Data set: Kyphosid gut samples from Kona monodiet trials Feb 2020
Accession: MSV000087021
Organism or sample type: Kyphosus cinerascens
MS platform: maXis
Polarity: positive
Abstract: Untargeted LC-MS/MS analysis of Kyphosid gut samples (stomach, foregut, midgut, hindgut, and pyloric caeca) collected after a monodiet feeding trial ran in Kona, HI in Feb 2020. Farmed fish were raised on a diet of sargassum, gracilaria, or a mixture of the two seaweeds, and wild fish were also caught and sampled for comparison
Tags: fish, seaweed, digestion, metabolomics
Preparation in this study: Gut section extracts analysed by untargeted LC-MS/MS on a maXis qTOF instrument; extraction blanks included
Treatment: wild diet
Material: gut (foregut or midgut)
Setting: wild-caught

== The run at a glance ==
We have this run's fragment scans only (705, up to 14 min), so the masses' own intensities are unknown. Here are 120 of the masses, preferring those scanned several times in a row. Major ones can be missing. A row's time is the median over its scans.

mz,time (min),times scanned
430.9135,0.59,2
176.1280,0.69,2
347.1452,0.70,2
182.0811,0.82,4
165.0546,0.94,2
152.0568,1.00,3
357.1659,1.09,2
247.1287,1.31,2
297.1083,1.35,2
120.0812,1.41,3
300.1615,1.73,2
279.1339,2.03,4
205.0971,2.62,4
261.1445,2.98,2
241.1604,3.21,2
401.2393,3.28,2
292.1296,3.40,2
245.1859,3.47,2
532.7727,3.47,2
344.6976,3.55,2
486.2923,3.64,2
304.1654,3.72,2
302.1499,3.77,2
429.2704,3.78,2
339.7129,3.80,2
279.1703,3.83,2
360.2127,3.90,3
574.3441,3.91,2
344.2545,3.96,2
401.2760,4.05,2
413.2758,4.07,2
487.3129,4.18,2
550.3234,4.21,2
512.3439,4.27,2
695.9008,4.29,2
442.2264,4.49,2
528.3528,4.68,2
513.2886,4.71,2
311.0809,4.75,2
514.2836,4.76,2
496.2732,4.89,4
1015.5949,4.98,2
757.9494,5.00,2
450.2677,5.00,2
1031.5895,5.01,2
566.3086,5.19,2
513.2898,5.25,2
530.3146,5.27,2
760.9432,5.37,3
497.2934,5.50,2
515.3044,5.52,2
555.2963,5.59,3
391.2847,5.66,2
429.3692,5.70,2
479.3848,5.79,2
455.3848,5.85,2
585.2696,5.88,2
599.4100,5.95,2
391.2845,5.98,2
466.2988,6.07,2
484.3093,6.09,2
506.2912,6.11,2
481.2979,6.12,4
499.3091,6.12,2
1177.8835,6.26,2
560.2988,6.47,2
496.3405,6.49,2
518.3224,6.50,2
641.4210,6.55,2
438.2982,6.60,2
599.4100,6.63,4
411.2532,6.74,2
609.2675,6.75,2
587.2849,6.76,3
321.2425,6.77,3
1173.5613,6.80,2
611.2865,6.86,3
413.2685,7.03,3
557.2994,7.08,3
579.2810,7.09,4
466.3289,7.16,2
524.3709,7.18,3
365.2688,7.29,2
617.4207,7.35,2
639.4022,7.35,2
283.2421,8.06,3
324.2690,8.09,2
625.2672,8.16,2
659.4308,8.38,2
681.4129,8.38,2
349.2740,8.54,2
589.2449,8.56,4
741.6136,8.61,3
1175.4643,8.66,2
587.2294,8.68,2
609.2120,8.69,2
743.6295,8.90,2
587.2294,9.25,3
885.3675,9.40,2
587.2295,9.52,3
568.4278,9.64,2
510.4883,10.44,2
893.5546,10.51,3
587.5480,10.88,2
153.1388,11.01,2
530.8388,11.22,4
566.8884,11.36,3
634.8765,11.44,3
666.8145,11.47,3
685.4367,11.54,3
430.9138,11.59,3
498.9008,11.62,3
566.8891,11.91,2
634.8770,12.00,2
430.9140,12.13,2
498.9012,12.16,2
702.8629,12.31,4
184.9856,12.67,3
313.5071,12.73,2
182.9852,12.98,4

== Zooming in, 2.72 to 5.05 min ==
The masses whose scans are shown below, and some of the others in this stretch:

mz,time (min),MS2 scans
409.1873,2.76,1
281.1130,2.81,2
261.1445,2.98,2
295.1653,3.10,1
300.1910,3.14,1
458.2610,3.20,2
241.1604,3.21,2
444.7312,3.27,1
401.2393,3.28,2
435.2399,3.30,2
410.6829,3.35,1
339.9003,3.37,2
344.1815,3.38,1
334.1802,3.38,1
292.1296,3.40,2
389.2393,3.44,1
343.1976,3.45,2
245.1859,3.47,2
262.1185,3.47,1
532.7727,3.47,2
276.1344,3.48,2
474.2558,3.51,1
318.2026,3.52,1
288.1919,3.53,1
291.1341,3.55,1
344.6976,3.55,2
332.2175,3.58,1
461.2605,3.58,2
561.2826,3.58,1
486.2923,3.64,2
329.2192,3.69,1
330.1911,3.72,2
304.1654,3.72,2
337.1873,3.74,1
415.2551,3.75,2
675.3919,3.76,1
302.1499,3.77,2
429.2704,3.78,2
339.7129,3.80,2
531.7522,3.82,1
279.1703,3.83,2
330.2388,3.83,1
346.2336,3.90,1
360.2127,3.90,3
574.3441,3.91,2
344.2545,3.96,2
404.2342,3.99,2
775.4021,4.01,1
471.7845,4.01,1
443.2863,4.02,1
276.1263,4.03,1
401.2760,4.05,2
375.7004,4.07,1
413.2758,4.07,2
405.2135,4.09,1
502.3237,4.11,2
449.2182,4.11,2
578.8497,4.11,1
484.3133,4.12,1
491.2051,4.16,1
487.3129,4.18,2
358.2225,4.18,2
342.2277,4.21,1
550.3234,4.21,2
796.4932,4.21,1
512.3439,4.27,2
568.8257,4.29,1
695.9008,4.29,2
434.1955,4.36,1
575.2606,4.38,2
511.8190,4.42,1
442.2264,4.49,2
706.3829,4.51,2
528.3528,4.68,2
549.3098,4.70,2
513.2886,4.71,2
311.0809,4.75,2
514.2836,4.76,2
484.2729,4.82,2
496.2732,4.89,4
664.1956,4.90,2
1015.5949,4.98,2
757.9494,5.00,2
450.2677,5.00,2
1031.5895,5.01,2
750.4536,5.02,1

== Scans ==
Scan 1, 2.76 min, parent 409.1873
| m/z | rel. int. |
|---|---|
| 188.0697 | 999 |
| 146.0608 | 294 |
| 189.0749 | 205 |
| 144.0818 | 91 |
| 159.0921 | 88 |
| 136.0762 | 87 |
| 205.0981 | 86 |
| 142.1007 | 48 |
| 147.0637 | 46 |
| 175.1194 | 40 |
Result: Composition C22H25N4O4+; not identified further. Confidence 0.99. Class: Indoles and derivatives.
Fragment ions: 136.0762 C8H10NO+; 144.0818 C10H10N+; 146.0608 C9H8NO+; 159.0921 C10H11N2+; 175.1194 C6H15N4O2+; 188.0697 C9H8N4O+•; 205.0981 C11H13N2O2+

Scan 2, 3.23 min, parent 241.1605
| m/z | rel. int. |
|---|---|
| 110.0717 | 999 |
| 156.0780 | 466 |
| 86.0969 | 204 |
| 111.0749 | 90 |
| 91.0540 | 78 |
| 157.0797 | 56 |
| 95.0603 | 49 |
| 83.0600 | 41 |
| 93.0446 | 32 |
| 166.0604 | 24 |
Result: Small ions: 91.0540 C7H7+.

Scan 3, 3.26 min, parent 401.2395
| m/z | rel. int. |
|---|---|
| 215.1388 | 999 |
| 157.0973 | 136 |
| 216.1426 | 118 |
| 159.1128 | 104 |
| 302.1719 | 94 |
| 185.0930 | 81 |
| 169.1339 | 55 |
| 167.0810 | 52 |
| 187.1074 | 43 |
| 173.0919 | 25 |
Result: Ion C18H33N4O6+, likely [M+H]+ of C18H32N4O6; structure open. Confidence 0.97.
Ranked candidates for C18H32N4O6 [M+H]+: CC(C)C(N)C(=O)NC(CO)C(=O)N1CCCC1C(=O)NC(C(=O)O)C(C)C (in silico) (0.11); CC(C)C(NC(=O)C1CCCN1C(=O)C(NC(=O)C(N)CO)C(C)C)C(=O)O (in silico) (0.07); none of these (0.82)
Fragment ions: 157.0973 C7H13N2O2+; 159.1128 C7H15N2O2+; 167.0810 C8H11N2O2+; 169.1339 C9H17N2O+; 185.0930 C8H13N2O3+; 187.1074 C8H15N2O3+; 215.1388 C10H19N2O3+; 302.1719 C13H24N3O5+ loss of C5H9NO

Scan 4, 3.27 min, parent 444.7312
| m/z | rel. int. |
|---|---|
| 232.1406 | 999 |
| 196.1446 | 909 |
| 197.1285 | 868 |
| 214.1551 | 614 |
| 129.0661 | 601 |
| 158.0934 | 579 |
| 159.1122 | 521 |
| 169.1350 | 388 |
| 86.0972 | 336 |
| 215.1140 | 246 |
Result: Small ions: 129.0661 C5H9N2O2+.

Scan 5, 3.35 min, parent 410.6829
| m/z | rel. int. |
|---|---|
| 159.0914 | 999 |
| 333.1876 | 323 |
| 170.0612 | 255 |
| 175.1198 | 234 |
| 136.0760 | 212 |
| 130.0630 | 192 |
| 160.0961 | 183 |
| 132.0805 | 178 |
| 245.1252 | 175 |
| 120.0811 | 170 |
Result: Small ions: 159.0914 C10H11N2+, 136.0760 C8H10NO+, 132.0805 C9H10N+, 120.0811 C8H10N+. Possible markers: 159.0914 (tryptophan immonium), 136.0760 (tyrosine immonium), 120.0811 (phenylalanine immonium).

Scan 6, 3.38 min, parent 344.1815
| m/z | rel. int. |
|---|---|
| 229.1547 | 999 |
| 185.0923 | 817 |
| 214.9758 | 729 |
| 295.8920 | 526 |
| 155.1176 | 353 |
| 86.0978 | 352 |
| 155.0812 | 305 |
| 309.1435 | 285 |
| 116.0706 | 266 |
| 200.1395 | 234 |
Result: Ion C15H26N3O6+, likely [M+H]+ of C15H25N3O6; structure open. Confidence 0.98.
Ranked candidates for C15H25N3O6 [M+H]+: Asp-Pro-Ile, CCC(C)C(NC(=O)C1CCCN1C(=O)C(N)CC(=O)O)C(=O)O (0.15); Asp-Pro-Leu, CC(C)CC(NC(=O)C1CCCN1C(=O)C(N)CC(=O)O)C(=O)O (0.06); none of these (0.79)
Fragment ions: 116.0706 C5H10NO2+; 155.0812 C7H11N2O2+; 155.1176 C8H15N2O+; 185.0923 C8H13N2O3+; 200.1395 C9H18N3O2+; 229.1547 C11H21N2O3+

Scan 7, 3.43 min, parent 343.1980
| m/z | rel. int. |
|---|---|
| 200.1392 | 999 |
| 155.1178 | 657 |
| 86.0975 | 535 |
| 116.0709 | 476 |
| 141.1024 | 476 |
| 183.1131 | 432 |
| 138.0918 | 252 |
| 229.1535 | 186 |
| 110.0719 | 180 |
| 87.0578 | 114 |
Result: Ion C15H27N4O5+, likely [M+H]+ of C15H26N4O5; structure open. Confidence 0.97. Class: Carboxylic acids and derivatives.
Ranked candidates for C15H26N4O5 [M+H]+: Asn-Ile-Pro, CCC(C)C(NC(=O)C(N)CC(N)=O)C(=O)N1CCCC1C(=O)O (0.15); Asn-Leu-Pro, CC(C)CC(NC(=O)C(N)CC(N)=O)C(=O)N1CCCC1C(=O)O (0.03); none of these (0.82)
Fragment ions: 86.0975 C5H12N+; 110.0719 C5H8N3+; 116.0709 C5H10NO2+; 138.0918 C8H12NO+; 141.1024 C7H13N2O+; 155.1178 C8H15N2O+; 183.1131 C9H15N2O2+; 200.1392 C9H18N3O2+

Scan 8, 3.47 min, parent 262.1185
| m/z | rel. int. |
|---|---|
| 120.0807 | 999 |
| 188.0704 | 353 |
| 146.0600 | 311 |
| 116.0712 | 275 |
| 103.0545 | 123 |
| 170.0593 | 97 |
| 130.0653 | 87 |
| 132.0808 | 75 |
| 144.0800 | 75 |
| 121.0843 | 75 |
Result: Ion C13H16N3O3+, likely [M+H]+ of C13H15N3O3; structure open. Confidence 0.94. Class: Carboxylic acids and derivatives.
Ranked candidates for C13H15N3O3 [M+H]+: Glycyl-tryptophan, NCC(=O)NC(Cc1c[nH]c2ccccc12)C(=O)O (0.36); none of these (0.64)
Fragment ions: 103.0545 C8H7+; 116.0712 C5H10NO2+; 120.0807 C8H10N+; 130.0653 C9H8N+; 132.0808 C9H10N+; 144.0800 C10H10N+; 146.0600 C9H8NO+; 170.0593 C11H8NO+ loss of C2H8N2O2; 188.0704 C11H10NO2+ loss of C2H6N2O

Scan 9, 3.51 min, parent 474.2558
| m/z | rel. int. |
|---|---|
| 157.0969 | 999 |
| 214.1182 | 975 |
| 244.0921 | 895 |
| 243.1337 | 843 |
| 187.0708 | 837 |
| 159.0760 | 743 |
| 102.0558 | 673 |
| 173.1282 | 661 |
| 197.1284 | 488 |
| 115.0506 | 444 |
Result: Ion C20H36N5O8+, likely [M+H]+ of C20H35N5O8; structure open. Confidence 0.97. Class: Polypeptides.
Fragment ions: 102.0558 C4H8NO2+; 115.0506 C4H7N2O2+; 157.0969 C7H13N2O2+; 159.0760 C6H11N2O3+; 173.1282 C8H17N2O2+; 187.0708 C7H11N2O4+; 197.1284 C10H17N2O2+; 214.1182 C9H16N3O3+; 243.1337 C11H19N2O4+; 244.0921 C9H14N3O5+

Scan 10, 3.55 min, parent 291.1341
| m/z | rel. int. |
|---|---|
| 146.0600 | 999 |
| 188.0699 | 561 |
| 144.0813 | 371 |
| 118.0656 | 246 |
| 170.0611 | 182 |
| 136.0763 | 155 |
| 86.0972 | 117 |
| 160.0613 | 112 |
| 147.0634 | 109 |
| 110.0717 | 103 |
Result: Ion C15H19N2O4+, likely [M+H]+ of C15H18N2O4; structure open. Confidence 0.91.
Fragment ions: 86.0972 C5H12N+; 118.0656 C8H8N+; 136.0763 C8H10NO+; 144.0813 C10H10N+; 146.0600 C9H8NO+; 160.0613 C6H10NO4+; 170.0611 C11H8NO+; 188.0699 C11H10NO2+

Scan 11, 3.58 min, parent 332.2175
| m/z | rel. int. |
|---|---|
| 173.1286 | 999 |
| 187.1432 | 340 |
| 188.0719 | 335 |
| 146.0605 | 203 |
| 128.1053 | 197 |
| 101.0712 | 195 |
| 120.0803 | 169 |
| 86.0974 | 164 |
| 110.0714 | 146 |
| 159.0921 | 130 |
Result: Ion C15H30N3O5+, likely [M+H]+ of C15H29N3O5; structure open. Confidence 0.94.
Ranked candidates for C15H29N3O5 [M+H]+: Thr-Val-Leu, CC(C)CC(NC(=O)C(NC(=O)C(N)C(C)O)C(C)C)C(=O)O (0.12); Thr-Val-Ile, CCC(C)C(NC(=O)C(NC(=O)C(N)C(C)O)C(C)C)C(=O)O (0.07); none of these (0.81)
Fragment ions: 86.0974 C5H12N+; 101.0712 C4H9N2O+; 110.0714 C5H8N3+; 120.0803 C8H10N+; 146.0605 C9H8NO+; 159.0921 C10H11N2+; 173.1286 C8H17N2O2+

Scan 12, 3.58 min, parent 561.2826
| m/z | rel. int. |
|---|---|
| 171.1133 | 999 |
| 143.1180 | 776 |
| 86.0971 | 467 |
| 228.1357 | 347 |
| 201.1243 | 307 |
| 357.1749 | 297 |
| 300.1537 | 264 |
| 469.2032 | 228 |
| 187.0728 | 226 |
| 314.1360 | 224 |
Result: Small ions: 171.1133 C8H15N2O2+, 143.1180 C7H15N2O+.

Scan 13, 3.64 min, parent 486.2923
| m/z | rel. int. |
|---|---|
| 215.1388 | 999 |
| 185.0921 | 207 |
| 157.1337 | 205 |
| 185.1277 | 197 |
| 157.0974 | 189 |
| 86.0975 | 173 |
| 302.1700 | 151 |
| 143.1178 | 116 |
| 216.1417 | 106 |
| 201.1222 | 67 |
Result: Ion C22H40N5O7+, likely [M+H]+ of C22H39N5O7; structure open. Confidence 0.97. Class: Polypeptides.
Ranked candidates for C22H39N5O7 [M+H]+: CC(C)CC(N)C(=O)NC(C)C(=O)NC(CO)C(=O)N1CCCC1C(=O)NC(C(=O)O)C(C)C (in silico) (0.09); CC(C)CC(NC(=O)C(C)N)C(=O)NC(CO)C(=O)N1CCCC1C(=O)NC(C(=O)O)C(C)C (in silico) (0.03); none of these (0.88)
Fragment ions: 143.1178 C7H15N2O+; 157.0974 C7H13N2O2+; 157.1337 C8H17N2O+; 185.0921 C8H13N2O3+; 215.1388 C10H19N2O3+

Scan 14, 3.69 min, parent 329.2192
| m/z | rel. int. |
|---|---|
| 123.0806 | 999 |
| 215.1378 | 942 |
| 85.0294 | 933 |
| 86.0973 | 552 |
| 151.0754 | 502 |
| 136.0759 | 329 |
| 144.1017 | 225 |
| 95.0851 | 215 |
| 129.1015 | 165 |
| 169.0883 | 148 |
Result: Small ions: 144.1017 C7H14NO2+, 136.0759 C8H10NO+, 123.0806 C8H11O+. Possible markers: 136.0759 (tyrosine immonium).

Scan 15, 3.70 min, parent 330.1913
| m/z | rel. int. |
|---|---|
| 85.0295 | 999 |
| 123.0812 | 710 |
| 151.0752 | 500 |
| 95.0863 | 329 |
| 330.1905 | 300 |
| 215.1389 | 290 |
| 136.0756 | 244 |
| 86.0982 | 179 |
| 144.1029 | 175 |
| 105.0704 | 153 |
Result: acylcarnitine; CAR 9:2;O2; C16H27NO6; [M+H]+. Only the carbons, unsaturation and extra oxygens of the chain are known.
Fragment ions: 95.0863 C7H11+; 105.0704 C8H9+; 123.0812 C8H11O+; 136.0756 C8H10NO+; 144.1029 C7H14NO2+; 151.0752 C9H11O2+; 330.1905 precursor

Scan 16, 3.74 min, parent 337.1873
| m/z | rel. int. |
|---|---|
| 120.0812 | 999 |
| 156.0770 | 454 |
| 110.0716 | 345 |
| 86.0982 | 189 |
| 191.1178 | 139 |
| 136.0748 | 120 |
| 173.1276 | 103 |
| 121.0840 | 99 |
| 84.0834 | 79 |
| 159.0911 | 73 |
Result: Best ion formula, uncertain: C16H25N4O4+. Confidence 0.52.
Fragment ions: 110.0716 C5H8N3+; 120.0812 C8H10N+; 136.0748 C6H8N4+•; 156.0770 C6H10N3O2+; 159.0911 C10H11N2+; 191.1178 C11H15N2O+

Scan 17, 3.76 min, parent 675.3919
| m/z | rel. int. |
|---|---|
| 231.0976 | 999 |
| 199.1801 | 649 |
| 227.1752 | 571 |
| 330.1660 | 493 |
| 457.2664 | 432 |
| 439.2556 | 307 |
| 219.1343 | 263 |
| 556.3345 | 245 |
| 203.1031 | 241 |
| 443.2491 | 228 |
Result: Ion C30H55N6O11+, likely [M+H]+ of C30H54N6O11; structure open. Confidence 0.97.
Fragment ions: 199.1801 C11H23N2O+; 203.1031 C8H15N2O4+; 219.1343 C9H19N2O4+; 227.1752 C12H23N2O2+; 231.0976 C9H15N2O5+; 330.1660 C14H24N3O6+; 457.2664 C21H37N4O7+; 556.3345 C26H46N5O8+

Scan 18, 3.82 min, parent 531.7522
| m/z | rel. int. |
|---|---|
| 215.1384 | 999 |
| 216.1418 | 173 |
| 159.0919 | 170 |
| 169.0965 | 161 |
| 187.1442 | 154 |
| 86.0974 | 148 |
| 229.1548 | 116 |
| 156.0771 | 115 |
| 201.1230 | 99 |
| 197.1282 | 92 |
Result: Small ions: 159.0919 C10H11N2+, 156.0771 C6H10N3O2+. Possible markers: 159.0919 (tryptophan immonium).

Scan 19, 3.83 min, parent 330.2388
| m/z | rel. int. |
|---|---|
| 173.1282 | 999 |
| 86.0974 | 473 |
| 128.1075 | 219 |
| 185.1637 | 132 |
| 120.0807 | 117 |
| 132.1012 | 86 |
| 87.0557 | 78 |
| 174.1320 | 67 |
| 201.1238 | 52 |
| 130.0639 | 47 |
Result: Ion C16H32N3O4+, likely [M+H]+ of C16H31N3O4; structure open. Confidence 0.97.
Fragment ions: 86.0974 C5H12N+; 87.0557 C3H7N2O+; 120.0807 C8H10N+; 128.1075 C7H14NO+; 132.1012 C6H14NO2+; 173.1282 C8H17N2O2+; 201.1238 C9H17N2O3+

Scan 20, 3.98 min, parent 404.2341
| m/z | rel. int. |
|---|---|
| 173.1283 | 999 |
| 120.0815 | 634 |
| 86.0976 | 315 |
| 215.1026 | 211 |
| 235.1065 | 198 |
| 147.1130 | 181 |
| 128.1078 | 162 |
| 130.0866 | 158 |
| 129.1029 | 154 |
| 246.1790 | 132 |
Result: Small ions: 173.1283 C8H17N2O2+, 147.1130 C6H15N2O2+, 130.0866 C6H12NO2+, 129.1029 C6H13N2O+.

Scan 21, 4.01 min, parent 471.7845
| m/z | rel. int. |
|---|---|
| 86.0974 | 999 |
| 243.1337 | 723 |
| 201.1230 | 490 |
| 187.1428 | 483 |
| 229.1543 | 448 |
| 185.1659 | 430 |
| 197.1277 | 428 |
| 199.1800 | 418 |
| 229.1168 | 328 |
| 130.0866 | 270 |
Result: Small ions: 130.0866 C6H12NO2+.

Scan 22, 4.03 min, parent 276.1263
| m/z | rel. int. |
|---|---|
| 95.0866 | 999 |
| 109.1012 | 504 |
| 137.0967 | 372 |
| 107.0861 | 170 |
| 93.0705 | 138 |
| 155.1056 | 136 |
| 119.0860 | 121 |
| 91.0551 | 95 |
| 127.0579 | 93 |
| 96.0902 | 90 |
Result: Composition C12H22NO4S+; not identified further. Confidence 0.99. Class: Carboxylic acids and derivatives.
Fragment ions: 91.0551 C7H7+; 93.0705 C7H9+; 95.0866 C7H11+; 107.0861 C8H11+; 109.1012 C8H13+; 119.0860 C9H11+; 127.0579 C7H11S+; 137.0967 C9H13O+

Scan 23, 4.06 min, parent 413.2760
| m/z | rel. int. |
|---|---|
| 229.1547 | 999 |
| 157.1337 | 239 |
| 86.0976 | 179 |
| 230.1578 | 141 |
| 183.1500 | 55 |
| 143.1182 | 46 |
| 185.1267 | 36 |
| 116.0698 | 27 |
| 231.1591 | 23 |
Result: Ion C20H37N4O5+, likely [M+H]+ of C20H36N4O5; structure open. Confidence 0.97. Class: Polypeptides.
Fragment ions: 143.1182 C7H15N2O+; 157.1337 C8H17N2O+; 183.1500 C10H19N2O+; 229.1547 C11H21N2O3+

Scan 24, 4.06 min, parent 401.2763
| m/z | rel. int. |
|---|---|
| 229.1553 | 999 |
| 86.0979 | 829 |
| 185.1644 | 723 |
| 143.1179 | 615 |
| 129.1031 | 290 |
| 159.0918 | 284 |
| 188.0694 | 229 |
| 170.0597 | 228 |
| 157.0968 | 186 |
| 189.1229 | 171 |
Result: Ion C19H37N4O5+, likely [M+H]+ of C19H36N4O5; structure open. Confidence 0.88.
Fragment ions: 129.1031 C6H13N2O+; 143.1179 C7H15N2O+; 157.0968 C7H13N2O2+; 159.0918 C10H11N2+; 170.0597 C11H8NO+; 185.1644 C10H21N2O+; 188.0694 C9H8N4O+•; 189.1229 C8H17N2O3+; 229.1553 C11H21N2O3+

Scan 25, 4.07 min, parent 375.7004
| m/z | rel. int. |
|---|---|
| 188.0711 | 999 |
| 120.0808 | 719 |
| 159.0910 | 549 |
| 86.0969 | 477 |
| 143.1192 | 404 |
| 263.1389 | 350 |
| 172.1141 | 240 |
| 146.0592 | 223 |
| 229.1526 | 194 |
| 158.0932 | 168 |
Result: Small ions: 120.0808 C8H10N+, 86.0969 C5H12N+. Possible markers: 120.0808 (phenylalanine immonium), 86.0969 (leucine or isoleucine immonium).

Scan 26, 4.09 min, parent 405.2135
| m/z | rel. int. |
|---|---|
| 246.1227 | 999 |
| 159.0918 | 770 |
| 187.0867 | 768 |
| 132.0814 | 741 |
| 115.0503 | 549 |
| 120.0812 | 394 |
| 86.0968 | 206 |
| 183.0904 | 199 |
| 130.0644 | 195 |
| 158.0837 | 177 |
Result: Composition C20H29N4O5+; not identified further. Confidence 0.99. Class: Carboxylic acids and derivatives.
Fragment ions: 86.0968 C5H12N+; 115.0503 C4H7N2O2+; 120.0812 C8H10N+; 130.0644 C9H8N+; 132.0814 C9H10N+; 158.0837 C10H10N2+•; 159.0918 C10H11N2+; 187.0867 C11H11N2O+

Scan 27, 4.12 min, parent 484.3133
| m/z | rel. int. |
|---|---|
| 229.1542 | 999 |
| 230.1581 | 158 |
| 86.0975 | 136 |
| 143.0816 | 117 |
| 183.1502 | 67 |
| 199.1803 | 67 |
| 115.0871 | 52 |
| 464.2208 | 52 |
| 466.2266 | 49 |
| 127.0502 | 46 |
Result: Ion C23H42N5O6+, likely [M+H]+ of C23H41N5O6; structure open. Confidence 0.81.
Fragment ions: 86.0975 C5H12N+; 115.0871 C5H11N2O+; 127.0502 C5H7N2O2+; 143.0816 C6H11N2O2+; 183.1502 C10H19N2O+; 199.1803 C11H23N2O+; 229.1542 C11H21N2O3+

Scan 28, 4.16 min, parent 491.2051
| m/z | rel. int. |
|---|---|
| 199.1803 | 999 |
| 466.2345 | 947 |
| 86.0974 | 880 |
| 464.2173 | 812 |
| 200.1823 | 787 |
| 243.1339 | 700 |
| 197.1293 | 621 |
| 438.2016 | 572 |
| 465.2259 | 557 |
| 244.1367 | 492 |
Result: No confident match or formula.

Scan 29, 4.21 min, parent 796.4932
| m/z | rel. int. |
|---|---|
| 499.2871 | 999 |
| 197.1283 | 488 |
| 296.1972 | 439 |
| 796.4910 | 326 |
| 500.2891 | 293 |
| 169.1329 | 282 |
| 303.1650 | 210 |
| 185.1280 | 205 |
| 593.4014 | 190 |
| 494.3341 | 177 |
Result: No annotation.

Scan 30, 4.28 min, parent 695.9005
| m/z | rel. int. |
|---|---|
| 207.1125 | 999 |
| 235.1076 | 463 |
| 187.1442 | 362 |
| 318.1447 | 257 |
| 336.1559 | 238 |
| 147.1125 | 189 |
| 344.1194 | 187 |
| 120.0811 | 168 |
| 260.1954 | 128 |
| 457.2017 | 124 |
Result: Small ions: 147.1125 C6H15N2O2+, 120.0811 C8H10N+. Possible markers: 120.0811 (phenylalanine immonium).

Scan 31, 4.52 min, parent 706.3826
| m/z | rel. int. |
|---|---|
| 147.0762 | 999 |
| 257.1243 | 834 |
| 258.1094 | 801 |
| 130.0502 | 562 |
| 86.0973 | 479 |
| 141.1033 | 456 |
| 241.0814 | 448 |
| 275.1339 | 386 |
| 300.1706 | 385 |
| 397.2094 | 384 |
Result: Candidate ion formulas, none certain: C36H49FN9O5+, score 0.84. If right, neutral C36H48FN9O5, [M+H]+. Under C36H49FN9O5+: fragments: 397.2094 C19H25N8O2+, 300.1706 C17H22N3O2+, 257.1243 C10H17N4O4+, 147.0762 C5H11N2O3+, 141.1033 C7H13N2O+, 130.0502 C5H8NO3+, 86.0973 C5H12N+.

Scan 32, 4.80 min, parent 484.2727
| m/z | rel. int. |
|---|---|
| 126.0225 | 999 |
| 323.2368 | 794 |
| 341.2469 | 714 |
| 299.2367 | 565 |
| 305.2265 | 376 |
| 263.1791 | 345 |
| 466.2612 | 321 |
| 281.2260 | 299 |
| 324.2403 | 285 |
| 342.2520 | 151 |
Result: Ion C25H42NO6S+, likely [M+H]+ of C25H41NO6S; structure open. Confidence 0.77. Class: Steroids and steroid derivatives.
Ranked candidates for C25H41NO6S [M+H]+: CC(CC(=O)NCCS(=O)(=O)O)C1CCC2C3C(O)CC4CC(=O)CCC4(C)C3CCC12C (in silico) (0.10); CC12CCC3C(C(O)CC4CC(=O)CCC43C)C1CCC2CCCC(=O)NCCS(=O)(=O)O (0.03); CC(CC(=O)NCCS(=O)(=O)O)C1CCC2C3C=CC4CC(O)CCC4(C)C3CC(O)C12C (in silico) (0.03); none of these (0.84)
Fragment ions: 126.0225 C2H8NO3S+; 263.1791 C20H23+; 281.2260 C21H29+; 299.2367 C21H31O+; 305.2265 C23H29+; 323.2368 C23H31O+; 341.2469 C23H33O2+; 466.2612 C25H40NO5S+ loss of H2O

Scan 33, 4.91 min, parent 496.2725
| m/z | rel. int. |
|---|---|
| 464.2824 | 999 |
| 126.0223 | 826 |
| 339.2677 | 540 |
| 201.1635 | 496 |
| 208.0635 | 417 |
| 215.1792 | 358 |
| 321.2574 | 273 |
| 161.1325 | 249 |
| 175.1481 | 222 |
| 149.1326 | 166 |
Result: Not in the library, but it fragments like Taurochenodeoxycholic acid (CC(CCC(O)=NCCS(=O)(=O)O)C1CCC2C3C(O)CC4CC(O)CCC4(C)C3CCC12C) offset by -4.0313 = -H4. So [M+H]+ of C26H41NO6S. Probably four fewer hydrogens (two more double bonds or rings); the site is not known.
Fragment ions: 126.0223 C2H8NO3S+; 149.1326 C11H17+; 161.1325 C12H17+; 175.1481 C13H19+; 201.1635 C15H21+; 208.0635 C7H14NO4S+; 215.1792 C16H23+; 321.2574 C24H33+; 339.2677 C24H35O+

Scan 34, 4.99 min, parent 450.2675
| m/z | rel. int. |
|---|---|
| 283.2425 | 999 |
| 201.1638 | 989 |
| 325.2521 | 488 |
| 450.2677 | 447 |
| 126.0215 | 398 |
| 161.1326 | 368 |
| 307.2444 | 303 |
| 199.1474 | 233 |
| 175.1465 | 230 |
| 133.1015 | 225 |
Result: Composition C25H40NO4S+; not identified further. Confidence 0.99. Class: Steroids and steroid derivatives.
Fragment ions: 126.0215 C2H8NO3S+; 133.1015 C10H13+; 161.1326 C12H17+; 199.1474 C15H19+; 201.1638 C15H21+; 283.2425 C21H31+; 325.2521 C23H33O+; 450.2677 precursor

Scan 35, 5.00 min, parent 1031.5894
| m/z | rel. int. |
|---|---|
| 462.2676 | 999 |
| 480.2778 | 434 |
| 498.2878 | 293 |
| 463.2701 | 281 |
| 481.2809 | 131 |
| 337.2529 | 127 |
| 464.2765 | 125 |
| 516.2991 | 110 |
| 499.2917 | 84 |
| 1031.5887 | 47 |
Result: Composition C52H91N2O14S2+; not identified further. Confidence 1.00.
Fragment ions: 462.2676 C26H40NO4S+; 480.2778 C26H42NO5S+; 516.2991 C26H46NO7S+; 1031.5887 precursor

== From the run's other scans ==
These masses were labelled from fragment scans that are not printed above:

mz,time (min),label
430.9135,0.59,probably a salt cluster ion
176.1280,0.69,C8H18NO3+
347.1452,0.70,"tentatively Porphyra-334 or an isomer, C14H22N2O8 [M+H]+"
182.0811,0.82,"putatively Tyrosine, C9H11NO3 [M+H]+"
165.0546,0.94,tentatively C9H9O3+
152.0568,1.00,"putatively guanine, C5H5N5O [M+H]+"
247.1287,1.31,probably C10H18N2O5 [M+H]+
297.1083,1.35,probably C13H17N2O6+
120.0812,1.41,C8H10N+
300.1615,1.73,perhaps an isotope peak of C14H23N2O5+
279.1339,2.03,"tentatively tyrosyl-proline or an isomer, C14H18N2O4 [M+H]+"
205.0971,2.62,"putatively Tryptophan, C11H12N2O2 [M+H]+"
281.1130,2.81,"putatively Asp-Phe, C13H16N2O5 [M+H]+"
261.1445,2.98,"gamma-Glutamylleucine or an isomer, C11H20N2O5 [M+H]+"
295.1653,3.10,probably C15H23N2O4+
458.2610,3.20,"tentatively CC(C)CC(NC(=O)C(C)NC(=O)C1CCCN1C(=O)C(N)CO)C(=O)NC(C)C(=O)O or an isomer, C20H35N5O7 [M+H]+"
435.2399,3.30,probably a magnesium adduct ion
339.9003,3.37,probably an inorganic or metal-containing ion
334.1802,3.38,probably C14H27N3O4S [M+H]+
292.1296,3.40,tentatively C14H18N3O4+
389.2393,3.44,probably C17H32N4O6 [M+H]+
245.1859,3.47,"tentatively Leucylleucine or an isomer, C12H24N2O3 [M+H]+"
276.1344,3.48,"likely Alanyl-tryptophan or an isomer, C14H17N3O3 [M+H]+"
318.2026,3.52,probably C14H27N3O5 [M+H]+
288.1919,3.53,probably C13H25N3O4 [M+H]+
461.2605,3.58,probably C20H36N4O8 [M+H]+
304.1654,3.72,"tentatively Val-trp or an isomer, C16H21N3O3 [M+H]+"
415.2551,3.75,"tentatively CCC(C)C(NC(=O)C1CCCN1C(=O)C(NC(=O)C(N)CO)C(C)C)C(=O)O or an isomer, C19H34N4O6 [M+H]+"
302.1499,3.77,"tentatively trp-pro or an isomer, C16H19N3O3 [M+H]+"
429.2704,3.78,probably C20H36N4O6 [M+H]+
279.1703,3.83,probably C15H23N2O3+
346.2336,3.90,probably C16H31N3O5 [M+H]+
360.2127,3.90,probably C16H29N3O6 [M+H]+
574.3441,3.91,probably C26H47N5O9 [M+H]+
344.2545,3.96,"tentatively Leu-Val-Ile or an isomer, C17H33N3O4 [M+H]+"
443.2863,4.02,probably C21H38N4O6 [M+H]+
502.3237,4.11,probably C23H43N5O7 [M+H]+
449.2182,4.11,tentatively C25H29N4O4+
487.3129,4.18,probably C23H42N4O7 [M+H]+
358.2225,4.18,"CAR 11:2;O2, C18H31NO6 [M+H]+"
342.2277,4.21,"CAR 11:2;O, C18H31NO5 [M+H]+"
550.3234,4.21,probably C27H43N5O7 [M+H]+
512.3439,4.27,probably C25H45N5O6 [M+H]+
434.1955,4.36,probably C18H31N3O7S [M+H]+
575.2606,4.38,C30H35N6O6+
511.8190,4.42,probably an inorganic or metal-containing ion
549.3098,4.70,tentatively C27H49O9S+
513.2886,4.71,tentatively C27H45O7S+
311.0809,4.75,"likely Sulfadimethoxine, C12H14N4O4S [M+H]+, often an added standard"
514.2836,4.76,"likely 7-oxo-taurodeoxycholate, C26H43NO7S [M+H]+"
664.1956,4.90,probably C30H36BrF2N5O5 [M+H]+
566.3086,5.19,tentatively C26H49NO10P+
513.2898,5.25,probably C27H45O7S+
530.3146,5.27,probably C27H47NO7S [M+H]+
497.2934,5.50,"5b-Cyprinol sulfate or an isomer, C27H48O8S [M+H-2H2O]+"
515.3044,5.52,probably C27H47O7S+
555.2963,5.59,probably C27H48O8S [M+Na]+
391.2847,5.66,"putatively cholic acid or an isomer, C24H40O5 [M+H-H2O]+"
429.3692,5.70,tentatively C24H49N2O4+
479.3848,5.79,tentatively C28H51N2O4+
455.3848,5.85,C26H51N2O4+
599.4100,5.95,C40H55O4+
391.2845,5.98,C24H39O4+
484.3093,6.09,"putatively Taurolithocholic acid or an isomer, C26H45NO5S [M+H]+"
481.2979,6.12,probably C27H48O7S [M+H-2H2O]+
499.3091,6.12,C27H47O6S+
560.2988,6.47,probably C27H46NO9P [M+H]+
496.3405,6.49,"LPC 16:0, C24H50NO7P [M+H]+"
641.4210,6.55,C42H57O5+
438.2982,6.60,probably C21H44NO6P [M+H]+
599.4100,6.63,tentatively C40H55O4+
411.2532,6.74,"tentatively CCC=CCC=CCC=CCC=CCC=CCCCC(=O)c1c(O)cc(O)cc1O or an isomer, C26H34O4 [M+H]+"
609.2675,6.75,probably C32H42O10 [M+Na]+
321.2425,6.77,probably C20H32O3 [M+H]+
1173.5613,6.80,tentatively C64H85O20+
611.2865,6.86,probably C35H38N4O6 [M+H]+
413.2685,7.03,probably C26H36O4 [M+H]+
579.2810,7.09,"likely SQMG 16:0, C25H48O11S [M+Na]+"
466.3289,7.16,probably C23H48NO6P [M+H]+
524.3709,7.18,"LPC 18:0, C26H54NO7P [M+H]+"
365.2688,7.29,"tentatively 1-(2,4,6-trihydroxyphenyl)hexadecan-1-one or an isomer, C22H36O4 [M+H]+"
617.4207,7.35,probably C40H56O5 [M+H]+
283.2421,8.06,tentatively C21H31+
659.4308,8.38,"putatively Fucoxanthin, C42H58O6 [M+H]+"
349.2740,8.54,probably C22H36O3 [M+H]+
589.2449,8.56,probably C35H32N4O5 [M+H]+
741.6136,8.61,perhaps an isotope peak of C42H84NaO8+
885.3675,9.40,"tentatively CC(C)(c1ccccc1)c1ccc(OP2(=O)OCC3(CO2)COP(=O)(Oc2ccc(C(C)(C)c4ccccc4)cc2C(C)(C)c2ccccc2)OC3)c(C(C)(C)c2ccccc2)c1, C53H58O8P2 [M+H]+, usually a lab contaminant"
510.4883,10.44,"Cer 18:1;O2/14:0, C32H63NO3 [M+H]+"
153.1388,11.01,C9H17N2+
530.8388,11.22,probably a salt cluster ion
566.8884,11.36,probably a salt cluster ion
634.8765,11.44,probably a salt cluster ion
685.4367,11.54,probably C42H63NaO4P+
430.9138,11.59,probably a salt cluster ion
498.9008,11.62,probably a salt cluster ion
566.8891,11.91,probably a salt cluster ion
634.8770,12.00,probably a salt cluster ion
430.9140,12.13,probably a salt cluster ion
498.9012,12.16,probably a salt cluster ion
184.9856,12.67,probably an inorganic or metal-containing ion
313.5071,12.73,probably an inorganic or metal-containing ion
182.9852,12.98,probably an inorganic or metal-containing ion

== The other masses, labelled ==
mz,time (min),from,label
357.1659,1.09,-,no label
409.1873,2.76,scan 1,C22H25N4O4+
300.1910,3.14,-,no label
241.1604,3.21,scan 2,no label
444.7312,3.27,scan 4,no label
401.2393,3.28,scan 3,probably C18H32N4O6 [M+H]+
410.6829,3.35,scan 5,no label
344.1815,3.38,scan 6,probably C15H25N3O6 [M+H]+
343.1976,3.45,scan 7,probably C15H26N4O5 [M+H]+
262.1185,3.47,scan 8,probably C13H15N3O3 [M+H]+
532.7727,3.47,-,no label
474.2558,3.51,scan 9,probably C20H35N5O8 [M+H]+
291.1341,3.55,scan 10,probably C15H18N2O4 [M+H]+
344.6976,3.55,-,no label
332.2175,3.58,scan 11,probably C15H29N3O5 [M+H]+
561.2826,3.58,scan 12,no label
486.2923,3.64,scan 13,probably C22H39N5O7 [M+H]+
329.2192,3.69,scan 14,no label
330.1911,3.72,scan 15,"CAR 9:2;O2, C16H27NO6 [M+H]+"
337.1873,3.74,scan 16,tentatively C16H25N4O4+
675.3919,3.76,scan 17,probably C30H54N6O11 [M+H]+
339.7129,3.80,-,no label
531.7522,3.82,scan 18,no label
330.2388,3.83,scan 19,probably C16H31N3O4 [M+H]+
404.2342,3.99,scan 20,no label
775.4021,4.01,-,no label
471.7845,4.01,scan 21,no label
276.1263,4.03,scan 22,C12H22NO4S+
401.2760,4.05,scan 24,probably C19H36N4O5 [M+H]+
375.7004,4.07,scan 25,no label
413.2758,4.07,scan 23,probably C20H36N4O5 [M+H]+
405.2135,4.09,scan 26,C20H29N4O5+
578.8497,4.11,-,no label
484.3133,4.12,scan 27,probably C23H41N5O6 [M+H]+
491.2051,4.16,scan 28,no label
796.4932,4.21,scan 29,no label
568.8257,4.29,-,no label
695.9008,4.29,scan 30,no label
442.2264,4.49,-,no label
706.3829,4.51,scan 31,no label
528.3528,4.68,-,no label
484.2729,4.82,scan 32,probably C25H41NO6S [M+H]+
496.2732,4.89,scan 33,probably C26H41NO6S [M+H]+
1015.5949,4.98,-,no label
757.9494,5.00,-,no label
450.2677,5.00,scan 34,C25H40NO4S+
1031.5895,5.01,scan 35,C52H91N2O14S2+
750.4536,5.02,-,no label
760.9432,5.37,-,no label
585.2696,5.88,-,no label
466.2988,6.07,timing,probably [M+H-H2O]+ of the molecule that gives 484.3093 (putatively Taurolithocholic acid or an isomer)
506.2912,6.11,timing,probably [M+Na]+ of the molecule that gives 484.3093 (putatively Taurolithocholic acid or an isomer)
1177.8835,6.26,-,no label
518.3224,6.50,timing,probably [M+Na]+ of the molecule that gives 496.3405 (LPC 16:0)
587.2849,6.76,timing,probably [M+H]+ of the molecule that gives 609.2675 (C32H42O10)
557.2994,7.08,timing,probably [M+H]+ of the molecule that gives 579.2810 (likely SQMG 16:0)
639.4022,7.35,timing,probably [M+Na]+ of the molecule that gives 617.4207 (C40H56O5)
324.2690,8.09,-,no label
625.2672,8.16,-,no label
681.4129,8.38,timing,probably [M+Na]+ of the molecule that gives 659.4308 (putatively Fucoxanthin)
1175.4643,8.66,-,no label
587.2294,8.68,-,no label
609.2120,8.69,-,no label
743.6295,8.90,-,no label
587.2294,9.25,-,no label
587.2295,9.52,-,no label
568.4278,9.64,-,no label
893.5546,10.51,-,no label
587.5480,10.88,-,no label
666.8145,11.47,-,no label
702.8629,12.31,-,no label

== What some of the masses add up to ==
- At 6.09 min, 3 masses probably come from one molecule, putatively Taurolithocholic acid or an isomer (C26H45NO5S): 484.3093 [M+H]+, 506.2912 [M+Na]+ and 466.2988 [M+H-H2O]+.
- At 6.49 min, 2 masses probably come from one molecule, LPC 16:0 (C24H50NO7P): 496.3405 [M+H]+ and 518.3224 [M+Na]+.
- At 6.75 min, 2 masses probably come from one molecule, C32H42O10: 609.2675 [M+Na]+ and 587.2849 [M+H]+.
- At 7.09 min, 2 masses probably come from one molecule, likely SQMG 16:0 (C25H48O11S): 579.2810 [M+Na]+ and 557.2994 [M+H]+.
- At 7.35 min, 2 masses probably come from one molecule, C40H56O5: 617.4207 [M+H]+ and 639.4022 [M+Na]+.
- At 8.38 min, 2 masses probably come from one molecule, putatively Fucoxanthin (C42H58O6): 659.4308 [M+H]+ and 681.4129 [M+Na]+.